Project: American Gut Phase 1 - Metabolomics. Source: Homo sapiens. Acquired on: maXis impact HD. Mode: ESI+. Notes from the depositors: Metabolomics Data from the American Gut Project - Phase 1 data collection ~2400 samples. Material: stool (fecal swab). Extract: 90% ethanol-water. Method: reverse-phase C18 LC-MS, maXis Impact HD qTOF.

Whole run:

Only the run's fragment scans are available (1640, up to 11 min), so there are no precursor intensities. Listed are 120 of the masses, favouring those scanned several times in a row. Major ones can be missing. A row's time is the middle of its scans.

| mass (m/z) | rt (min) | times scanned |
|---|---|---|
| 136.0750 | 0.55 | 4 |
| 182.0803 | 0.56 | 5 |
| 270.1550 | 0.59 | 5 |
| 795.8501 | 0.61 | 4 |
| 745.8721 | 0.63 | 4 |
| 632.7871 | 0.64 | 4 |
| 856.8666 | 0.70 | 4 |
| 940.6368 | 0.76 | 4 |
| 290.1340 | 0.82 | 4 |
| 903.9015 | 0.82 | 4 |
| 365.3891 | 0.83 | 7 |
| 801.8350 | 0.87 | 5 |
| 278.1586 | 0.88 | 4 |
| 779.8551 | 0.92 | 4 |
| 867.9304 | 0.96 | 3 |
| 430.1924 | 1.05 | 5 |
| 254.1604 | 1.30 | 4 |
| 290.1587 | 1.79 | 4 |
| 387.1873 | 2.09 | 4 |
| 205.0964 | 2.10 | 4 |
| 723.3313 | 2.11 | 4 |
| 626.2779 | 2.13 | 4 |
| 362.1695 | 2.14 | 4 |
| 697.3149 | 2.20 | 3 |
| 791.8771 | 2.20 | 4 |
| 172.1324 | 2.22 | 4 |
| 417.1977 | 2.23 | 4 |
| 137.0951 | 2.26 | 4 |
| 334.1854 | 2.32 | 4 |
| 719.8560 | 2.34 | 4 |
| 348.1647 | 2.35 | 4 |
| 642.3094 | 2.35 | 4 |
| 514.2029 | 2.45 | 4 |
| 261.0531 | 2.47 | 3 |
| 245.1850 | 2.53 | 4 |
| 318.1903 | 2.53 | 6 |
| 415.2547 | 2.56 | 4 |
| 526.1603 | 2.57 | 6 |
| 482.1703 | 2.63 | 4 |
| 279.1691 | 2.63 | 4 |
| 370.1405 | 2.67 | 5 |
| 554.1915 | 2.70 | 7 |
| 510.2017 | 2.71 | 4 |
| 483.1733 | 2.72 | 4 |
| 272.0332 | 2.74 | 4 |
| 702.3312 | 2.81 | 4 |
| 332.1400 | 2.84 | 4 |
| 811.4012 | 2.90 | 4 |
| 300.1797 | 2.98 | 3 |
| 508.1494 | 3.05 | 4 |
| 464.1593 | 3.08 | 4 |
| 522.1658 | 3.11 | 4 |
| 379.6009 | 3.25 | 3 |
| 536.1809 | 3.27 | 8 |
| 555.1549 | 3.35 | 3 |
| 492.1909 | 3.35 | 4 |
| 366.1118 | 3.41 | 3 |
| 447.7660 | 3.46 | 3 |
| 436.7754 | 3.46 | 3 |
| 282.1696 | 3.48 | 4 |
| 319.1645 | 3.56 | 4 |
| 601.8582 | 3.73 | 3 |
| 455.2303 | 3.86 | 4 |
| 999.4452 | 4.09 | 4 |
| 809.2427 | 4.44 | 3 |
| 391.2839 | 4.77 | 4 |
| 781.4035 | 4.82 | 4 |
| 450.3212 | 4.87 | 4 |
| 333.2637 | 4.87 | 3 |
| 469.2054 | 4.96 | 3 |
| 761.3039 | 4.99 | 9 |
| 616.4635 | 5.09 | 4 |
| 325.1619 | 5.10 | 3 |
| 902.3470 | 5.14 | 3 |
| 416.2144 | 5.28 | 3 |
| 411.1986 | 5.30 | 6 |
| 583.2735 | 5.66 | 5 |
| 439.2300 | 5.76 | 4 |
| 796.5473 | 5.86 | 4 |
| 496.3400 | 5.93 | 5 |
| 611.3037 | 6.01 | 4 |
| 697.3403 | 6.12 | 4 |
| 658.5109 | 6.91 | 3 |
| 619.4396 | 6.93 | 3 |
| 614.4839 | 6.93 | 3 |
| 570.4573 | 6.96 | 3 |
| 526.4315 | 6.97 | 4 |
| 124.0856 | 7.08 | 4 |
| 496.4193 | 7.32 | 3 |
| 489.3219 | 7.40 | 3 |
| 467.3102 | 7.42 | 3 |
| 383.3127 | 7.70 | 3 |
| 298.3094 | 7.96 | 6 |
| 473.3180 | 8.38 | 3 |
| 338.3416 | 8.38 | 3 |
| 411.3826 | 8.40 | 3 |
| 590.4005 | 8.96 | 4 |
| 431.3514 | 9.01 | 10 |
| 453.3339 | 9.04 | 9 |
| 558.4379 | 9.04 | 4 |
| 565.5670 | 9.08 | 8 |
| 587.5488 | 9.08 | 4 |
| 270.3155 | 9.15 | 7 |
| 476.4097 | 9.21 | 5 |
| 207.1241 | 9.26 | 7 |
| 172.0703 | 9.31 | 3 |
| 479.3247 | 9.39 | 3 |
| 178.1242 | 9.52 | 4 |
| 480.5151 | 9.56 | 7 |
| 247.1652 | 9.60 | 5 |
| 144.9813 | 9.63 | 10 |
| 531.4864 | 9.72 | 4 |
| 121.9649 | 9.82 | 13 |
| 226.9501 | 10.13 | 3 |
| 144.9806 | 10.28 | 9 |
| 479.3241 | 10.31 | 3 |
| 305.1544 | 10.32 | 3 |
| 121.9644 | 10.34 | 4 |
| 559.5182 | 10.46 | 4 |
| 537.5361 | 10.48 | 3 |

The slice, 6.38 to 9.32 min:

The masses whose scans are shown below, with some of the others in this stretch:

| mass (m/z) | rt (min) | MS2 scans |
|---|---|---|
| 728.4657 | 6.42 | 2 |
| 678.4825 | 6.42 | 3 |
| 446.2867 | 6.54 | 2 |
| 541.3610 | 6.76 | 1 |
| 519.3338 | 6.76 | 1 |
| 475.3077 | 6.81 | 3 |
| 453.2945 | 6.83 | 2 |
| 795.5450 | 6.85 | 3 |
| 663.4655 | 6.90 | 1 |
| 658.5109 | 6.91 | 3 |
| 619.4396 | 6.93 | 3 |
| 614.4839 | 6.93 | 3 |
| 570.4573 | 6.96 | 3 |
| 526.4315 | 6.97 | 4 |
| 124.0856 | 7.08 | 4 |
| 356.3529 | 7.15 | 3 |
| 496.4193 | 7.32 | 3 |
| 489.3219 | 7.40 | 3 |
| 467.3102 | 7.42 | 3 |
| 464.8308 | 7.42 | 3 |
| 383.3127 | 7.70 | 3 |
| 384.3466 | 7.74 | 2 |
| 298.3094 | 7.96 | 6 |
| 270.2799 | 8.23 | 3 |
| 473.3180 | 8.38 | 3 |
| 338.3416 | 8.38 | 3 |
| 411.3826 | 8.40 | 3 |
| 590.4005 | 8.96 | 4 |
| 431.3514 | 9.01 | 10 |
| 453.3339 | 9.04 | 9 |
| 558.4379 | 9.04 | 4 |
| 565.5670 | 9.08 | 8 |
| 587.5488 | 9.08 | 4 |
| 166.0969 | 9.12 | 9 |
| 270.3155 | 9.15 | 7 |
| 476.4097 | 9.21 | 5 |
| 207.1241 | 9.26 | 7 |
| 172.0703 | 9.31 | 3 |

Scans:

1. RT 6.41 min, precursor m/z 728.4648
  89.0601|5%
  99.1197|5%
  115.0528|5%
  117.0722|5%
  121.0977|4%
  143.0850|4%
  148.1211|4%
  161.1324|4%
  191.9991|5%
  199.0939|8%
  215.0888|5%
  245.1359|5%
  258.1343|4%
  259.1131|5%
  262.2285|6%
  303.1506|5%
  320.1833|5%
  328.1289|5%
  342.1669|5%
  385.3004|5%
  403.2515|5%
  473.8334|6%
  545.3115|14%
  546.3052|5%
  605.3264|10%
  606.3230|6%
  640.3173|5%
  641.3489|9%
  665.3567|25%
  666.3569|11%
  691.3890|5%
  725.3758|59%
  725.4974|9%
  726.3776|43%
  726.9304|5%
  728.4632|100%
Low-mass fragments fit 161.1324 C12H17+, 143.0850 C11H11+, 89.0601 C4H9O2+.

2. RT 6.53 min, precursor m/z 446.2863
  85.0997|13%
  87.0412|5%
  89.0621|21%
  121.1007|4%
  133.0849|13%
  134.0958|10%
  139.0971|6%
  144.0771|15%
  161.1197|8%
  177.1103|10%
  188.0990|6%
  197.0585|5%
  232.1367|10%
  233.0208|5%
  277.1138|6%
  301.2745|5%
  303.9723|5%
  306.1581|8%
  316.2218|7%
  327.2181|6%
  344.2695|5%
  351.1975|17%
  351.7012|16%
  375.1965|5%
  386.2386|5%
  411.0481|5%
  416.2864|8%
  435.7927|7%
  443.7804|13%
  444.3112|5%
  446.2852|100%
Low-mass fragments fit 139.0971 C6H11N4+, 134.0958 C9H12N+, 121.1007 C9H13+.

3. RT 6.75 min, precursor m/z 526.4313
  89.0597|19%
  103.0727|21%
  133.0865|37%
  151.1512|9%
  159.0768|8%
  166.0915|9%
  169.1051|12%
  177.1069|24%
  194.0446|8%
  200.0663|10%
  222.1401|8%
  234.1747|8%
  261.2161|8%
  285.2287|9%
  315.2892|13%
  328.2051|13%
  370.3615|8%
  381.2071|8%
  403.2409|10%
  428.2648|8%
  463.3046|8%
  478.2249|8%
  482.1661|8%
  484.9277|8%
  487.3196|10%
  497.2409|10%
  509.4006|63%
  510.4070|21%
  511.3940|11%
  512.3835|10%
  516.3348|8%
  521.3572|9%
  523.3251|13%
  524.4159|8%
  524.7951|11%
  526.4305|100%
Ion formula probably C27H60NO8+. A better scan would help confirm this.

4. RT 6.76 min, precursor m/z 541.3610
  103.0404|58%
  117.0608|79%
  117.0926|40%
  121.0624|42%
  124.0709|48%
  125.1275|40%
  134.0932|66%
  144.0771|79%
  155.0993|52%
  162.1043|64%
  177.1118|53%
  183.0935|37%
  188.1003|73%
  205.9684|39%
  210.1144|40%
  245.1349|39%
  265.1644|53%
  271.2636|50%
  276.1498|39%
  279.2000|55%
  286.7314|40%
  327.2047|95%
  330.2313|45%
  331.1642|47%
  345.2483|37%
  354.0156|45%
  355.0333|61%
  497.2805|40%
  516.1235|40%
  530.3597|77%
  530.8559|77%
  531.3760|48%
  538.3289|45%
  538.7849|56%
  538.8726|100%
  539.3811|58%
Ion formula probably C28H55NaO6P+. Another ion of the same compound would help confirm this.

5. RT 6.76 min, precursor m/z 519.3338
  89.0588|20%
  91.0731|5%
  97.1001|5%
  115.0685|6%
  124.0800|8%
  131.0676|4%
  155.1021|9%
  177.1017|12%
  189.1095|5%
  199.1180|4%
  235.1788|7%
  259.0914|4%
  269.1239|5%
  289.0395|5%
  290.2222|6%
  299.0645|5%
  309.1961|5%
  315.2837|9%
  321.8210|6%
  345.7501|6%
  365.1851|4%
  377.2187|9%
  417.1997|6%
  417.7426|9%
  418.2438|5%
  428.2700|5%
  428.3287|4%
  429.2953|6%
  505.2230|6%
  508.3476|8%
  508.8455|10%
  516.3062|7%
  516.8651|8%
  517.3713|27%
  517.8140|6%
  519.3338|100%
Mass differences fit C3H9NO2 to 428.2700. Low-mass fragments fit 97.1001 C7H13+, 89.0588 C4H9O2+. Possible markers: 89.0588 (polyethylene glycol unit).

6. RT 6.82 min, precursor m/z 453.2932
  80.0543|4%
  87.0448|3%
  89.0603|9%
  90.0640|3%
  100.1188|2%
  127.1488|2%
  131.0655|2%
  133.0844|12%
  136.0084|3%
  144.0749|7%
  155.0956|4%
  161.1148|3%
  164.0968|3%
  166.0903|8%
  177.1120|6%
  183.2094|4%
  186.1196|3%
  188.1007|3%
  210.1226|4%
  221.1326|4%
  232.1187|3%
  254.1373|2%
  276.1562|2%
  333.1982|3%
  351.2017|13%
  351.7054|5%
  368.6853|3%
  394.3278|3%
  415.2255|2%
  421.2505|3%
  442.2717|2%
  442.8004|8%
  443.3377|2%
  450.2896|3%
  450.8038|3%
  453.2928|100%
Low-mass fragments fit 127.1488 C9H19+, 89.0603 C4H9O2+, 87.0448 C4H7O2+. Possible markers: 89.0603 (polyethylene glycol unit).

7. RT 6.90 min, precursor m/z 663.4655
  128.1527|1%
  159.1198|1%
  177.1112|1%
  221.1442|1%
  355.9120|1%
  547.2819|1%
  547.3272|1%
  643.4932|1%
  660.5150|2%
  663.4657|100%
Composition C33H68NaO11+; not identified further. Another ion of the same compound would help confirm this.

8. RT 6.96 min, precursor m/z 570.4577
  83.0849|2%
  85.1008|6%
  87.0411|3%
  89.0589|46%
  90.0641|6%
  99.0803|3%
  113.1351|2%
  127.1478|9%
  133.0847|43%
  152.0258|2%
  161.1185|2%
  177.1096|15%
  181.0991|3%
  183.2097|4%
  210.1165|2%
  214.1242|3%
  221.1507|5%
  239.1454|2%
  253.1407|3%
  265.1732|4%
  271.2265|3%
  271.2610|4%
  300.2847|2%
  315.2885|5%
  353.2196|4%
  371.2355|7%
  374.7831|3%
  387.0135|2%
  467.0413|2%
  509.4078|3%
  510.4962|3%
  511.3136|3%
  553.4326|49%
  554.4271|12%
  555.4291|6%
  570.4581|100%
Composition C29H64NO9+; not identified further. (p = 0.97). Likely class: Organooxygen compounds.
Peaks: 83.0849 = C6H11+; 85.1008 = C6H13+; 89.0589 = C4H9O2+; 99.0803 = C6H11O+; 127.1478 = C9H19+; 133.0847 = C6H13O3+; 183.2097 = C13H27+; 271.2265 = C16H31O3+; 271.2610 = C17H35O2+; 553.4326 = C29H61O9+ (NH3 lost); 554.4271 = C28H60NO9+ (CH4 lost); 570.4581 = C29H64NO9+ precursor

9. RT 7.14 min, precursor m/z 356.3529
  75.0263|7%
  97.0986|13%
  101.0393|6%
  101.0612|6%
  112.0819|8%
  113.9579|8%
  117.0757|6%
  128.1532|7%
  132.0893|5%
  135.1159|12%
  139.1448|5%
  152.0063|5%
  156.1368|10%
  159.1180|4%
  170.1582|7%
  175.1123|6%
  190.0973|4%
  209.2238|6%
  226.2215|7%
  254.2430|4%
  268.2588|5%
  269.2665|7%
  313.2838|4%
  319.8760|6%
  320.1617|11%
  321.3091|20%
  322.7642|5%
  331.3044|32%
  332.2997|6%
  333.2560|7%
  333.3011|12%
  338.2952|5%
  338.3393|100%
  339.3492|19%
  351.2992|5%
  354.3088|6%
Composition C22H46NO2+; not identified further. (p = 0.96).
Peaks: 135.1159 = C10H15+; 338.3393 = C22H44NO+ (H2O lost)

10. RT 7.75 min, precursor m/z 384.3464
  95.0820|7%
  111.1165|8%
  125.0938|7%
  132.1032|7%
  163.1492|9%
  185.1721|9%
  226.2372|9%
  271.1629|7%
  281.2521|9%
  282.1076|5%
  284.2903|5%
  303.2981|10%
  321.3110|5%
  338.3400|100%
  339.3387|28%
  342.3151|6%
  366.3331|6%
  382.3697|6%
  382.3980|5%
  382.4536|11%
Composition C23H46NO3+; not identified further. (p = 0.97).
Peaks: 111.1165 = C8H15+; 338.3400 = C22H44NO+ (CH2O2 lost)

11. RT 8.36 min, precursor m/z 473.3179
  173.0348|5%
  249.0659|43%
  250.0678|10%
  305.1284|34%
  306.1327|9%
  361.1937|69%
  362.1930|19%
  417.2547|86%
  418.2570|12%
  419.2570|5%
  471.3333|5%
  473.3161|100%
Likely formula C29H45O3P ([M+H]+, ion C29H46O3P+). (p = 0.91). Likely class: Benzene and substituted derivatives.
Peaks: 173.0348 = C7H10O3P+; 249.0659 = C13H14O3P+; 305.1284 = C17H22O3P+; 361.1937 = C21H30O3P+; 417.2547 = C25H38O3P+ (C4H8 lost); 473.3161 = C29H46O3P+ precursor
Chance of each structure for C29H45O3P [M+H]+: CC(C)(C)c1ccc(OP(C)(=O)Oc2ccc(C(C)(C)C)cc2C(C)(C)C)c(C(C)(C)C)c1: 0.25; bis(2,4-ditert-butylphenyl) methyl phosphite, COP(Oc1ccc(C(C)(C)C)cc1C(C)(C)C)Oc1ccc(C(C)(C)C)cc1C(C)(C)C: 0.14; Cc1cc(C(C)(C)C)c(OP(O)Oc2ccc(C(C)(C)C)cc2C(C)(C)C)c(C(C)(C)C)c1: 0.11; not listed: 0.50

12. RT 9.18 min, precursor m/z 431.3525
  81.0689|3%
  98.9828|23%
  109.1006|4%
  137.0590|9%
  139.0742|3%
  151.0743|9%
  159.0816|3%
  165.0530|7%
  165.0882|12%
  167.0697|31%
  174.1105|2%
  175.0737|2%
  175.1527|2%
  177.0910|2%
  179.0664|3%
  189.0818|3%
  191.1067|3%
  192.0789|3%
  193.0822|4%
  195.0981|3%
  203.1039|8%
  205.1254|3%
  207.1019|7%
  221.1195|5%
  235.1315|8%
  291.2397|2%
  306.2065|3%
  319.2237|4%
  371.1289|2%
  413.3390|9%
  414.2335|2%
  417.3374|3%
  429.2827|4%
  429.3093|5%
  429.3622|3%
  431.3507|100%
Ion formula probably C28H47O3+. A better scan would help confirm this.

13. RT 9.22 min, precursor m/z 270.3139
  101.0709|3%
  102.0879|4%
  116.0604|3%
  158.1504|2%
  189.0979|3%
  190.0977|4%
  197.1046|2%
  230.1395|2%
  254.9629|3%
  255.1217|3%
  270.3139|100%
Ion formula probably C18H40N+. A better scan would help confirm this.

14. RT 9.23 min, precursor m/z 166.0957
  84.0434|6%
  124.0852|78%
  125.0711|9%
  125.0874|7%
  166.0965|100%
Mass differences fit C2H2O to 124.0852. Low-mass fragments fit 125.0711 C6H9N2O+, 84.0434 C4H6NO+.

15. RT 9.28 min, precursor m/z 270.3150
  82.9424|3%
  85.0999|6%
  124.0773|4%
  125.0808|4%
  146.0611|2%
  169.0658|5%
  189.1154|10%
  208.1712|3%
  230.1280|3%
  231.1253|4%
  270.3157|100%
Ion formula probably C18H40N+.

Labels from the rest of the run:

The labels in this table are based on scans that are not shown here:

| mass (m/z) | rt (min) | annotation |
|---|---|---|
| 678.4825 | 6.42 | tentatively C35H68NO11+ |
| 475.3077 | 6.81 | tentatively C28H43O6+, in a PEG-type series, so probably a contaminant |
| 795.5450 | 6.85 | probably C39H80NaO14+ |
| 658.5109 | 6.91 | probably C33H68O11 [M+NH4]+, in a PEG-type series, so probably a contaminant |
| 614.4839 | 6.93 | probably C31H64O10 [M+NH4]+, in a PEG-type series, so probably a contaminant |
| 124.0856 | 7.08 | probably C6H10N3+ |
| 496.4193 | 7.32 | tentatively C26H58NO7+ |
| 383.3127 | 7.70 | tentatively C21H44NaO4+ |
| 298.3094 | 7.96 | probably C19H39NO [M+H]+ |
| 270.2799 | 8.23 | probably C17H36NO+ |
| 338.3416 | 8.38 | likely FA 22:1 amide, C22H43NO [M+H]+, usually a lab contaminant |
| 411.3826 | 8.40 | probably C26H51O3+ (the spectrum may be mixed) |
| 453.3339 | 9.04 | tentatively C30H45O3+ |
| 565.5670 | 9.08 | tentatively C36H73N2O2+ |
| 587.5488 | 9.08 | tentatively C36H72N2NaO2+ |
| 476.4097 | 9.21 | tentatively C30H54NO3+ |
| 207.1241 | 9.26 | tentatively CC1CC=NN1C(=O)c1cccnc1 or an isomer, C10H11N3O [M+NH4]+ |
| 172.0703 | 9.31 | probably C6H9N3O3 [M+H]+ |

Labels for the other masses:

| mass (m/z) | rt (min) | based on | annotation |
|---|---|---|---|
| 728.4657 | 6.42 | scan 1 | unlabelled |
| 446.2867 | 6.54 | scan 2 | unlabelled |
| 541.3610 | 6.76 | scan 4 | tentatively C28H55NaO6P+ |
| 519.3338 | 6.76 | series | probably a PEG-type polymer or detergent, in a series 44.026 Da apart in neutral mass |
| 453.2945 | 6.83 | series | probably a PEG-type polymer or detergent, in a series 44.026 Da apart in neutral mass |
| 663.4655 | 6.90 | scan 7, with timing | probably [M+Na]+ of the molecule that gives 658.5109 (C33H68O11), in a PEG-type series, so probably a contaminant |
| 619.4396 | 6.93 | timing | probably [M+Na]+ of the molecule that gives 614.4839 (C31H64O10), in a PEG-type series, so probably a contaminant |
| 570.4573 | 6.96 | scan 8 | C29H64NO9+, in a PEG-type series, so probably a contaminant |
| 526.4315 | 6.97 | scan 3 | tentatively C27H60NO8+, in a PEG-type series, so probably a contaminant |
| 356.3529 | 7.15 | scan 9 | C22H46NO2+ |
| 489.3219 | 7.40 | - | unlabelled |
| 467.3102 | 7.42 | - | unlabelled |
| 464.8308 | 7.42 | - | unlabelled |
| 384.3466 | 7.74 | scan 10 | C23H46NO3+ |
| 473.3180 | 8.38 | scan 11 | probably C29H45O3P [M+H]+ |
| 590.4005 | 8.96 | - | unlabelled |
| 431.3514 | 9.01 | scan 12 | tentatively C28H47O3+ |
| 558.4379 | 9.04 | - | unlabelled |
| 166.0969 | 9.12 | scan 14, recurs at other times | unlabelled (perhaps background, or a peak's tail) |
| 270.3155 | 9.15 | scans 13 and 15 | tentatively C18H40N+ |

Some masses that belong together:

- At 6.91 min, 2 masses probably come from one molecule, C33H68O11, in a PEG-type series, so probably a contaminant: 658.5109 [M+NH4]+ and 663.4655 [M+Na]+.
- At 6.93 min, 2 masses probably come from one molecule, C31H64O10, in a PEG-type series, so probably a contaminant: 614.4839 [M+NH4]+ and 619.4396 [M+Na]+.